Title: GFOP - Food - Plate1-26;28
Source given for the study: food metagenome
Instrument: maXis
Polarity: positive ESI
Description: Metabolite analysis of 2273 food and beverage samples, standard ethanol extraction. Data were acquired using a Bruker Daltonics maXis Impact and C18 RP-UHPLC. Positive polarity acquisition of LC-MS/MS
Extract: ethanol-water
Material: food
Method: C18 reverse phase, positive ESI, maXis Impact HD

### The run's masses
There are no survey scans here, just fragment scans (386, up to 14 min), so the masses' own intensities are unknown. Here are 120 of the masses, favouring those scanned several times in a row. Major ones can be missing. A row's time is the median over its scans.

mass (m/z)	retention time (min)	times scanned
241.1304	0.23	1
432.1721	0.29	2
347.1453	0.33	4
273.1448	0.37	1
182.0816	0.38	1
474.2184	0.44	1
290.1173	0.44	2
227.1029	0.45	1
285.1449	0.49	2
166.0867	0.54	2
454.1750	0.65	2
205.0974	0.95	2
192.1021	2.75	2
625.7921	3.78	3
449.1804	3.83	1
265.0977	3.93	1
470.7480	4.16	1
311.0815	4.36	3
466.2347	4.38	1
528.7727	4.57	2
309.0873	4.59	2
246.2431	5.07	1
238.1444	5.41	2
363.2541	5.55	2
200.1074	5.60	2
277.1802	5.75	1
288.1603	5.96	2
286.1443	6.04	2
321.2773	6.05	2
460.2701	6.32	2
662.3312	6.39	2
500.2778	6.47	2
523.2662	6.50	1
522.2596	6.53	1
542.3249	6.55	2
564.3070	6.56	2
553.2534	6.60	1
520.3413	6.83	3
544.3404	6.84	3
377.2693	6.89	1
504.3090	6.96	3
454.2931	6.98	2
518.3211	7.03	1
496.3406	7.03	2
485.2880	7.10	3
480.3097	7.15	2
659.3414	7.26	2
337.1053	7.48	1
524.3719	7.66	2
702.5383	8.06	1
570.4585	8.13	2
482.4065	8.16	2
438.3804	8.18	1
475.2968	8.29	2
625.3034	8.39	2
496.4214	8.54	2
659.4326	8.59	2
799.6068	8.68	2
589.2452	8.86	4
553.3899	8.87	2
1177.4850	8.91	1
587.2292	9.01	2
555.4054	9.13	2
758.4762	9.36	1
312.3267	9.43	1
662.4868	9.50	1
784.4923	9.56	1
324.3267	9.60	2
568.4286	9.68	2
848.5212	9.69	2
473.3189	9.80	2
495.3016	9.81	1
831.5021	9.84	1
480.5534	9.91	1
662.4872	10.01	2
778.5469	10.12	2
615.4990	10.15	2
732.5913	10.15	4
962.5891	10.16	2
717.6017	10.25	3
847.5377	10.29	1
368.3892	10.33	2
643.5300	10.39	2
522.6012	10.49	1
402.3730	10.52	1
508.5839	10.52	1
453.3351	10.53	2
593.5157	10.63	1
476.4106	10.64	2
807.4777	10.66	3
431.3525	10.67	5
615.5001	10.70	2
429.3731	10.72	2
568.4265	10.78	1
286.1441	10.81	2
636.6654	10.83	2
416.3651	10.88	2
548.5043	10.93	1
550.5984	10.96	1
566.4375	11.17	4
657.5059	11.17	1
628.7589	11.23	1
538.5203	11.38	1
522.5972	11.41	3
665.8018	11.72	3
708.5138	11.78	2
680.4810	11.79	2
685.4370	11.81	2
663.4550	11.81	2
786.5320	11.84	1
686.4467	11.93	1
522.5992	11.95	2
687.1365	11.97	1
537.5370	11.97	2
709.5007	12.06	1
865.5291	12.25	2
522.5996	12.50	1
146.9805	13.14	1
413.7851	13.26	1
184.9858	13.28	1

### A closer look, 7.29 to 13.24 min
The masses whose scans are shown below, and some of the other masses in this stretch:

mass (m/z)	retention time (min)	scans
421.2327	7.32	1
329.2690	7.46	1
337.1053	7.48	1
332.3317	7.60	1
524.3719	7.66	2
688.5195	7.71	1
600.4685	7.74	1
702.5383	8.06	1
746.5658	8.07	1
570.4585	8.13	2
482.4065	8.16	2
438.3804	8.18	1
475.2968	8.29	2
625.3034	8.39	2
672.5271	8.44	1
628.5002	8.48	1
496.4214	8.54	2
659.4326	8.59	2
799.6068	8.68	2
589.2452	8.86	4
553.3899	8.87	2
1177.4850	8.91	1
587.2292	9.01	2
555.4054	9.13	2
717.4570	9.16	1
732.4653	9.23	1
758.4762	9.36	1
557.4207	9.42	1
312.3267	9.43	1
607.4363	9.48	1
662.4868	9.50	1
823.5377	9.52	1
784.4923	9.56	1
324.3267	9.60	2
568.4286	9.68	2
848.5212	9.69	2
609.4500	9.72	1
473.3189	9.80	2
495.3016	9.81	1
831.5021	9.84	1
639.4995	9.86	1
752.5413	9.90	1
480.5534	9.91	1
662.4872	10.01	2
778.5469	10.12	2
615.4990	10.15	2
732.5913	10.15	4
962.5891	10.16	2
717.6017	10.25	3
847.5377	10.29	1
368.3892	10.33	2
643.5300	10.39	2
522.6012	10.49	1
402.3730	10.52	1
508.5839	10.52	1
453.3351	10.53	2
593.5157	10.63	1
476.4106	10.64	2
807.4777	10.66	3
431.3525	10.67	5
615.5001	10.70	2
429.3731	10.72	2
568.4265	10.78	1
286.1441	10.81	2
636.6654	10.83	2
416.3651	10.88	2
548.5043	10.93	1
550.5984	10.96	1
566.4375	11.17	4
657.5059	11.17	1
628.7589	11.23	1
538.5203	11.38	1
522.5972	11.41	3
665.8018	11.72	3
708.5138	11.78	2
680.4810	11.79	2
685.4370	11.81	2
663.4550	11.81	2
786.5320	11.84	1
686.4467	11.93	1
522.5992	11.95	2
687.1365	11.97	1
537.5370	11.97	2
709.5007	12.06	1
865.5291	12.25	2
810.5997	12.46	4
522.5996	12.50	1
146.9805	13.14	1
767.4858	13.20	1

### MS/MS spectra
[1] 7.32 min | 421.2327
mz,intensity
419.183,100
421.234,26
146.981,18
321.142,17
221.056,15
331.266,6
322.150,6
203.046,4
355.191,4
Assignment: Composition C18H39NaO7P+; not identified further. A better scan would help confirm this. Much of the strong signal is not assigned to this ion.

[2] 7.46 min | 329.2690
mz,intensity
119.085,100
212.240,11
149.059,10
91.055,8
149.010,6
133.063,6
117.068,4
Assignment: Tentatively 1,2-dihydroxyheptadec-16-en-4-yl acetate, C=CCCCCCCCCCCCC(CC(O)CO)OC(C)=O or a related isomer (C19H36O4, [M+H]+). A better scan would help confirm this. Estimated probability 0.65.

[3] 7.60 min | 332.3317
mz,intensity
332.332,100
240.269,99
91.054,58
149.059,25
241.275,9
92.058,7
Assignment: Assigned ions: 240.269 C16H34N+, 91.054 C7H7+. Composition C23H42N+; not identified further. Estimated probability 1.00.

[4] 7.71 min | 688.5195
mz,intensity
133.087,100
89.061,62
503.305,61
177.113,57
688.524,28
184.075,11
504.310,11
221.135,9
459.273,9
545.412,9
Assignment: Likely formula C34H70O12 ([M+NH4]+, ion C34H74NO12+). Estimated probability 0.86.
Candidates for C34H70O12 [M+NH4]+, with the chance of each:
CCCCCCCCCCCCOCCOCCOCCOCCOCCOCCOCCOCCOCCOCCOCCO, p=0.36
CCCCCCCCCCC(C)OCCOCCOCCOCCOCCOCCOCCOCCOCCOCCOCCO (in silico), p=0.04
something else, p=0.60

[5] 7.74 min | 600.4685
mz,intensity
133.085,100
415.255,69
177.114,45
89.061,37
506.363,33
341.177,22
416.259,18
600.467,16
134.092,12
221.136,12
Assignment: Tentatively Polidocanol, CCCCCCCCCCCCOCCOCCOCCOCCOCCOCCOCCOCCOCCO or a related isomer (C30H62O10, [M+NH4]+). A better scan would help confirm this. Estimated probability 0.63.

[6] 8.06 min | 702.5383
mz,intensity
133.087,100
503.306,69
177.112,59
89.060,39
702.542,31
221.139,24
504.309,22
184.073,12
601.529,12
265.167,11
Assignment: Tentative composition C35H76NO12+. Estimated probability 0.63.
Candidates for C35H72O12 [M+NH4]+, with the chance of each:
CCCCCCCCCCCCCOCCOCCOCCOCCOCCOCCOCCOCCOCCOCCOCCO, p=0.26
CCCCCCCCCCCC(C)OCCOCCOCCOCCOCCOCCOCCOCCOCCOCCOCCO (in silico), p=0.04
something else, p=0.70

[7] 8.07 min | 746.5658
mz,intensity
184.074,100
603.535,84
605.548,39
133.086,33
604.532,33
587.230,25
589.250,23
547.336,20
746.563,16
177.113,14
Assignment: Losses from the precursor: C2H8NO4P to 605.548. Low-mass fragments fit 133.086 C6H13O3+.

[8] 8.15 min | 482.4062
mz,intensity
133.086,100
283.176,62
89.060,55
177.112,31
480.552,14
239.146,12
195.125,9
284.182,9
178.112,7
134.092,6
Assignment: Likely formula C25H52O7 ([M+NH4]+, ion C25H56NO7+). Estimated probability 0.88.
Candidates for C25H52O7 [M+NH4]+, with the chance of each:
CCCCCCCCCCCCCOCCOCCOCCOCCOCCOCCO, p=0.24
CCCCCCCCCCCC(C)OCCOCCOCCOCCOCCOCCO (in silico), p=0.08
something else, p=0.68

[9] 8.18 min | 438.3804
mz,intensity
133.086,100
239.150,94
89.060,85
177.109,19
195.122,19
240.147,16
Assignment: Likely formula C23H48O6 ([M+NH4]+, ion C23H52NO6+). Estimated probability 0.90.
Candidates for C23H48O6 [M+NH4]+, with the chance of each:
2-[2-[2-[2-(2-tridecoxyethoxy)ethoxy]ethoxy]ethoxy]ethanol, CCCCCCCCCCCCCOCCOCCOCCOCCOCCO, p=0.13
CCCCCCCCCCCC(C)OCCOCCOCCOCCOCCO (in silico), p=0.08
CCCCCCCC(CCCCC)OCCOCCOCCOCCOCCO, p=0.03
something else, p=0.76

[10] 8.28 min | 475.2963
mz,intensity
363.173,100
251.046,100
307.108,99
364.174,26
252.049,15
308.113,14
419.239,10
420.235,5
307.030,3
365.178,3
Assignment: Composition C28H44O4P+; not identified further. A better scan would help confirm this.

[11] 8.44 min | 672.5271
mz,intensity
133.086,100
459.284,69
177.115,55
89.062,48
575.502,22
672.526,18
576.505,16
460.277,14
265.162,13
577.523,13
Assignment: Tentative composition C34H74NO11+. A better scan would help confirm this. Estimated probability 0.79.

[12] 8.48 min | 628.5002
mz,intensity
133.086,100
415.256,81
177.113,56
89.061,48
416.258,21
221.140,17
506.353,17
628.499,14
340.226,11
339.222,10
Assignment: Fragments: 415.256 C18H39O10+, 177.113 C8H17O4+, 133.086 C6H13O3+. Likely formula C32H66O10 ([M+NH4]+, ion C32H70NO10+). Estimated probability 0.74.
Candidates for C32H66O10 [M+NH4]+, with the chance of each:
CCCCCCCCCCCCCCOCCOCCOCCOCCOCCOCCOCCOCCOCCO, p=0.28
CCCCCCCCCCCCC(C)OCCOCCOCCOCCOCCOCCOCCOCCOCCO (in silico), p=0.04
something else, p=0.68

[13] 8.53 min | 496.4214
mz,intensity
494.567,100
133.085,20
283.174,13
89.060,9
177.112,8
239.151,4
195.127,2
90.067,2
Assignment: Likely formula C26H54O7 ([M+NH4]+, ion C26H58NO7+). Much of the strong signal is not assigned to this ion.

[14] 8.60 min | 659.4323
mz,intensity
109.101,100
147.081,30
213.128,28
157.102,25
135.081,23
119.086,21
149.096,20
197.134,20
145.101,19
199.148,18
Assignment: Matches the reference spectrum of Fucoxanthin. Formula C42H58O6, ion [M+H]+, structure CC(=O)OC1CC(C)(C)C(=C=CC(C)=CC=CC(C)=CC=CC=C(C)C=CC=C(C)C(=O)CC23OC2(C)CC(O)CC3(C)C)C(C)(O)C1.

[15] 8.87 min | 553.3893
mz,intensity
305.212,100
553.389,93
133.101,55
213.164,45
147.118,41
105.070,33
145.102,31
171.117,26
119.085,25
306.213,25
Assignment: Low-mass fragments fit 171.117 C13H15+, 147.118 C11H15+, 145.102 C11H13+, 105.070 C8H9+.

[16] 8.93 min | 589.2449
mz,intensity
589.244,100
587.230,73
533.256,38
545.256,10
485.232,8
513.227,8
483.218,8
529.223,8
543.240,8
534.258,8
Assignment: Tentative composition C35H33N4O5+.

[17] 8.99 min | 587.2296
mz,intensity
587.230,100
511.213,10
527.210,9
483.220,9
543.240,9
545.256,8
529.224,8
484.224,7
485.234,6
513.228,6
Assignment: Losses from the precursor: CO2 to 543.240, C2H4O2 to 527.210, C2H2O3 to 513.228.

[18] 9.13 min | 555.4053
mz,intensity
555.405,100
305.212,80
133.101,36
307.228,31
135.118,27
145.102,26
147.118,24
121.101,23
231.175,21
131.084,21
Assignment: Fragment formulas: 307.228 C19H31O3+, 305.212 C19H29O3+, 135.118 C10H15+, 133.101 C10H13+. Tentative composition C35H55O5+.

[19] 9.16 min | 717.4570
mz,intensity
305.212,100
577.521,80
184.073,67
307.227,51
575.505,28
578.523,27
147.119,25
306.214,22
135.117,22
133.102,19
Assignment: Low-mass fragments fit 135.117 C10H15+, 133.102 C10H13+.

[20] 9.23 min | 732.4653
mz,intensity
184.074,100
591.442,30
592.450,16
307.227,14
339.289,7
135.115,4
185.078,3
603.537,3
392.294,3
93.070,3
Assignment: Candidate ion formulas, none certain: C39H67NNaO10+, score 0.13.

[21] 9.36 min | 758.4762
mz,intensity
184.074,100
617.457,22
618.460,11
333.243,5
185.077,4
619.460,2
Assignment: Fragments: 333.243 C21H33O3+, 184.074 C5H15NO4P+. The ion is best explained as C43H69NO8P+.

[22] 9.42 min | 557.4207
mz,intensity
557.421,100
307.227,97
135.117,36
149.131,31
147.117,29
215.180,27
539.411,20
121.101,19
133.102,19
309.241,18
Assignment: Tentative composition C35H57O5+.

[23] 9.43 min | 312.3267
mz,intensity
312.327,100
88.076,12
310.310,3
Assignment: Likely formula C20H41NO ([M+H]+, ion C20H42NO+). Estimated probability 0.88.
Candidates for C20H41NO [M+H]+, with the chance of each:
4-hexadecylmorpholine, CCCCCCCCCCCCCCCCN1CCOCC1, p=0.20
something else, p=0.80

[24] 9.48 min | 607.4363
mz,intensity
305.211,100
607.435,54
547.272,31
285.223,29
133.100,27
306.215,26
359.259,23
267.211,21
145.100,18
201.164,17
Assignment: Fragment formulas: 305.211 C19H29O3+, 285.223 C20H29O+. Tentative composition C39H59O5+.

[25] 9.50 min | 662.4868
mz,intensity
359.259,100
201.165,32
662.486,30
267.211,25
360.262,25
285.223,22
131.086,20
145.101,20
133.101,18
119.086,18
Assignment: Low-mass fragments fit 145.101 C11H13+, 133.101 C10H13+, 131.086 C10H11+, 119.086 C9H11+.

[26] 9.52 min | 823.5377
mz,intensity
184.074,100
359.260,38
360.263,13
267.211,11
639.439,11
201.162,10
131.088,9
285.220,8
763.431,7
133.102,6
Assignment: Unassigned.

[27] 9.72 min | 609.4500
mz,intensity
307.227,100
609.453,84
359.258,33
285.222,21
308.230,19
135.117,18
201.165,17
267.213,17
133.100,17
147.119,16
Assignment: Fragments: 359.258 C23H35O3+, 307.227 C19H31O3+, 285.222 C20H29O+, 201.165 C15H21+, 135.117 C10H15+. Tentative composition C39H61O5+.

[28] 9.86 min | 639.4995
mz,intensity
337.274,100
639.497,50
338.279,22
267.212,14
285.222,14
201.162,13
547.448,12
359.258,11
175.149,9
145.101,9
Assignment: Likely formula C41H66O5 ([M+H]+, ion C41H67O5+). Estimated probability 0.85. Likely class: Glycerolipids.

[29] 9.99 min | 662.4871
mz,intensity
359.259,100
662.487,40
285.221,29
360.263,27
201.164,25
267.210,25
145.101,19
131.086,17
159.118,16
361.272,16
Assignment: Low-mass fragments fit 159.118 C12H15+, 145.101 C11H13+, 131.086 C10H11+.

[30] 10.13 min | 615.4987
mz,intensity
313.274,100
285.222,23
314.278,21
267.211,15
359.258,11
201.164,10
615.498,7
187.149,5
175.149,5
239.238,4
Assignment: Likely formula C39H66O5 ([M+H]+, ion C39H67O5+). Estimated probability 0.98.

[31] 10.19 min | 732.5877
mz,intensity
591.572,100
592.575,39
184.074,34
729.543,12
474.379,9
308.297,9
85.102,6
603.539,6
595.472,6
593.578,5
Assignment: Composition C41H83NO7P+; not identified further. Estimated probability 0.97.

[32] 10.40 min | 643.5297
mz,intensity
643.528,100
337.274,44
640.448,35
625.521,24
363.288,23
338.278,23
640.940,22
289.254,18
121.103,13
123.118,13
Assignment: Fragment formulas: 625.521 C41H69O4+, 337.274 C21H37O3+, 289.254 C20H33O+, 123.118 C9H15+. Likely formula C41H70O5 ([M+H]+, ion C41H71O5+). Estimated probability 0.90. Likely class: Glycerolipids.

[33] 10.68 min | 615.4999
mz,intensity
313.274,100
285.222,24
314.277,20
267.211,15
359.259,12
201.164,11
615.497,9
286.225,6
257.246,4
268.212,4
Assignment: Likely formula C39H66O5 ([M+H]+, ion C39H67O5+). Estimated probability 0.98.

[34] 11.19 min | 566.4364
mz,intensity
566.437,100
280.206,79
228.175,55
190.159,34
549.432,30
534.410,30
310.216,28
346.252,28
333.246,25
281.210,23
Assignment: Candidate ion formulas, none certain: C32H60N3O3S+, score 0.10. Losses from the precursor: CH4O to 534.410.

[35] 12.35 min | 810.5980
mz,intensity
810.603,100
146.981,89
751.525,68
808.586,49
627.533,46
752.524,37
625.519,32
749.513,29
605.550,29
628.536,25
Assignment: Tentative composition C44H86NNaO8P+. A better scan would help confirm this. Estimated probability 0.70.

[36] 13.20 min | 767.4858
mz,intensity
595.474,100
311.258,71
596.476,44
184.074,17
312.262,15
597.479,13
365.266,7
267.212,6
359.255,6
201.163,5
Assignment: Assigned ions: 595.474 C39H63O4+, 311.258 C19H35O3+, 267.212 C20H27+. Likely formula C42H71O10P ([M+H]+, ion C42H72O10P+). Estimated probability 0.96. Likely class: Glycerophospholipids.

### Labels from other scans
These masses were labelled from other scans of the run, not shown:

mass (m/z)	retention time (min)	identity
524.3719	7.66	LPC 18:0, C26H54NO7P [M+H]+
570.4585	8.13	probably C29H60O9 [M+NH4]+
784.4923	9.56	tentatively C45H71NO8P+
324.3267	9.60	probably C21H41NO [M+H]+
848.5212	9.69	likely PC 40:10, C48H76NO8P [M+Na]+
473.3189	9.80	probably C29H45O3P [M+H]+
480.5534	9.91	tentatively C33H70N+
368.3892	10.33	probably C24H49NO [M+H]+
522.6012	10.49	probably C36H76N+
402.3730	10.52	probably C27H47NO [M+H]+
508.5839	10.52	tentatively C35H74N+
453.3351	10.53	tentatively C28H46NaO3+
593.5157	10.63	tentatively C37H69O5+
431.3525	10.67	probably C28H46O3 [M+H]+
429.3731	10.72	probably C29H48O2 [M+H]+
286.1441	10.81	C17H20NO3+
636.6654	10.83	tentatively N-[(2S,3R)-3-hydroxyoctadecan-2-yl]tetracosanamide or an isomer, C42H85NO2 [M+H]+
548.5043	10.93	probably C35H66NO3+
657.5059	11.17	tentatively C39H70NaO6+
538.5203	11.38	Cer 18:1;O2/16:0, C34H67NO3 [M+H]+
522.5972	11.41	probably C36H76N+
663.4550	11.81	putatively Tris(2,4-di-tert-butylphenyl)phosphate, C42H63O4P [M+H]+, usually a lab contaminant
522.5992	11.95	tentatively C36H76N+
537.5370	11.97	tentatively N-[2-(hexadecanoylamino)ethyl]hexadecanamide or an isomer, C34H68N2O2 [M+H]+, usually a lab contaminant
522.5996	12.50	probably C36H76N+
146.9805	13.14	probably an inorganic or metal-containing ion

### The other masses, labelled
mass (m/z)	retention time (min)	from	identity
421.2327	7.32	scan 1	probably C18H39NaO7P+ (the spectrum may be mixed)
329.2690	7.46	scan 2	tentatively 1,2-dihydroxyheptadec-16-en-4-yl acetate or an isomer, C19H36O4 [M+H]+
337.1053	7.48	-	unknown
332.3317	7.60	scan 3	C23H42N+
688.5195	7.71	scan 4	probably C34H70O12 [M+NH4]+
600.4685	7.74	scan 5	tentatively Polidocanol or an isomer, C30H62O10 [M+NH4]+, usually a lab contaminant
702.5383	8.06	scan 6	tentatively C35H76NO12+
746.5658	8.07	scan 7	unknown
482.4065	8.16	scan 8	probably C25H52O7 [M+NH4]+
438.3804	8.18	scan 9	probably C23H48O6 [M+NH4]+
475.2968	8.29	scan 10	probably C28H44O4P+
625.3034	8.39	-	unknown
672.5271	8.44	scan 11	tentatively C34H74NO11+
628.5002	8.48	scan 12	probably C32H66O10 [M+NH4]+
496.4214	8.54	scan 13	probably C26H54O7 [M+NH4]+ (the spectrum may be mixed)
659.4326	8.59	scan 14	putatively Fucoxanthin, C42H58O6 [M+H]+
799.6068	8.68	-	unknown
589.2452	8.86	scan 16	tentatively C35H33N4O5+
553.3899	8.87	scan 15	unknown
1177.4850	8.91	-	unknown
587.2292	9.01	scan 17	unknown
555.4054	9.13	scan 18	tentatively C35H55O5+
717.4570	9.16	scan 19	unknown
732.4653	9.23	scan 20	unknown
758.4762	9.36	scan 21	C43H69NO8P+
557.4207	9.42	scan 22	tentatively C35H57O5+
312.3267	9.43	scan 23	probably C20H41NO [M+H]+
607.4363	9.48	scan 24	tentatively C39H59O5+
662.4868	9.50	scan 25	unknown
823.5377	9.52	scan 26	unknown
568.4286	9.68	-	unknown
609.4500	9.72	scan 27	tentatively C39H61O5+
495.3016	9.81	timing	probably [M+Na]+ of the molecule that gives 473.3189 (C29H45O3P)
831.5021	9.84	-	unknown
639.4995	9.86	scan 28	probably C41H66O5 [M+H]+
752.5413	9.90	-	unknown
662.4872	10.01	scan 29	unknown
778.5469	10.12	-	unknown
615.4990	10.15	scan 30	probably C39H66O5 [M+H]+
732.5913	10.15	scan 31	C41H83NO7P+
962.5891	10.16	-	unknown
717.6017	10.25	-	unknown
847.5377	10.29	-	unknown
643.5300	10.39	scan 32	probably C41H70O5 [M+H]+
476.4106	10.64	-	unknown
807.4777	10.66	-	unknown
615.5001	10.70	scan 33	probably C39H66O5 [M+H]+
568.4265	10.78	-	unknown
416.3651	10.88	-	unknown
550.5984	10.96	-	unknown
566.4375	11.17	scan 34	unknown
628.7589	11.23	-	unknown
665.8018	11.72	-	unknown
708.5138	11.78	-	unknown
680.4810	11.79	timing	probably [M+NH4]+ of the molecule that gives 663.4550 (putatively Tris(2,4-di-tert-butylphenyl)phosphate), usually a lab contaminant
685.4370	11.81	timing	probably [M+Na]+ of the molecule that gives 663.4550 (putatively Tris(2,4-di-tert-butylphenyl)phosphate), usually a lab contaminant
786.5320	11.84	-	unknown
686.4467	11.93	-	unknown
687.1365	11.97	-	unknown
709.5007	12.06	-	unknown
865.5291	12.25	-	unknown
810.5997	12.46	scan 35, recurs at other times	tentatively C44H86NNaO8P+ (perhaps background, or a peak's tail)
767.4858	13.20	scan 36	probably C42H71O10P [M+H]+

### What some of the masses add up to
- At 9.80 min, 2 masses probably come from one molecule, C29H45O3P: 473.3189 [M+H]+ and 495.3016 [M+Na]+.
- At 11.81 min, 3 masses probably come from one molecule, putatively Tris(2,4-di-tert-butylphenyl)phosphate (C42H63O4P), usually a lab contaminant: 663.4550 [M+H]+, 685.4370 [M+Na]+ and 680.4810 [M+NH4]+.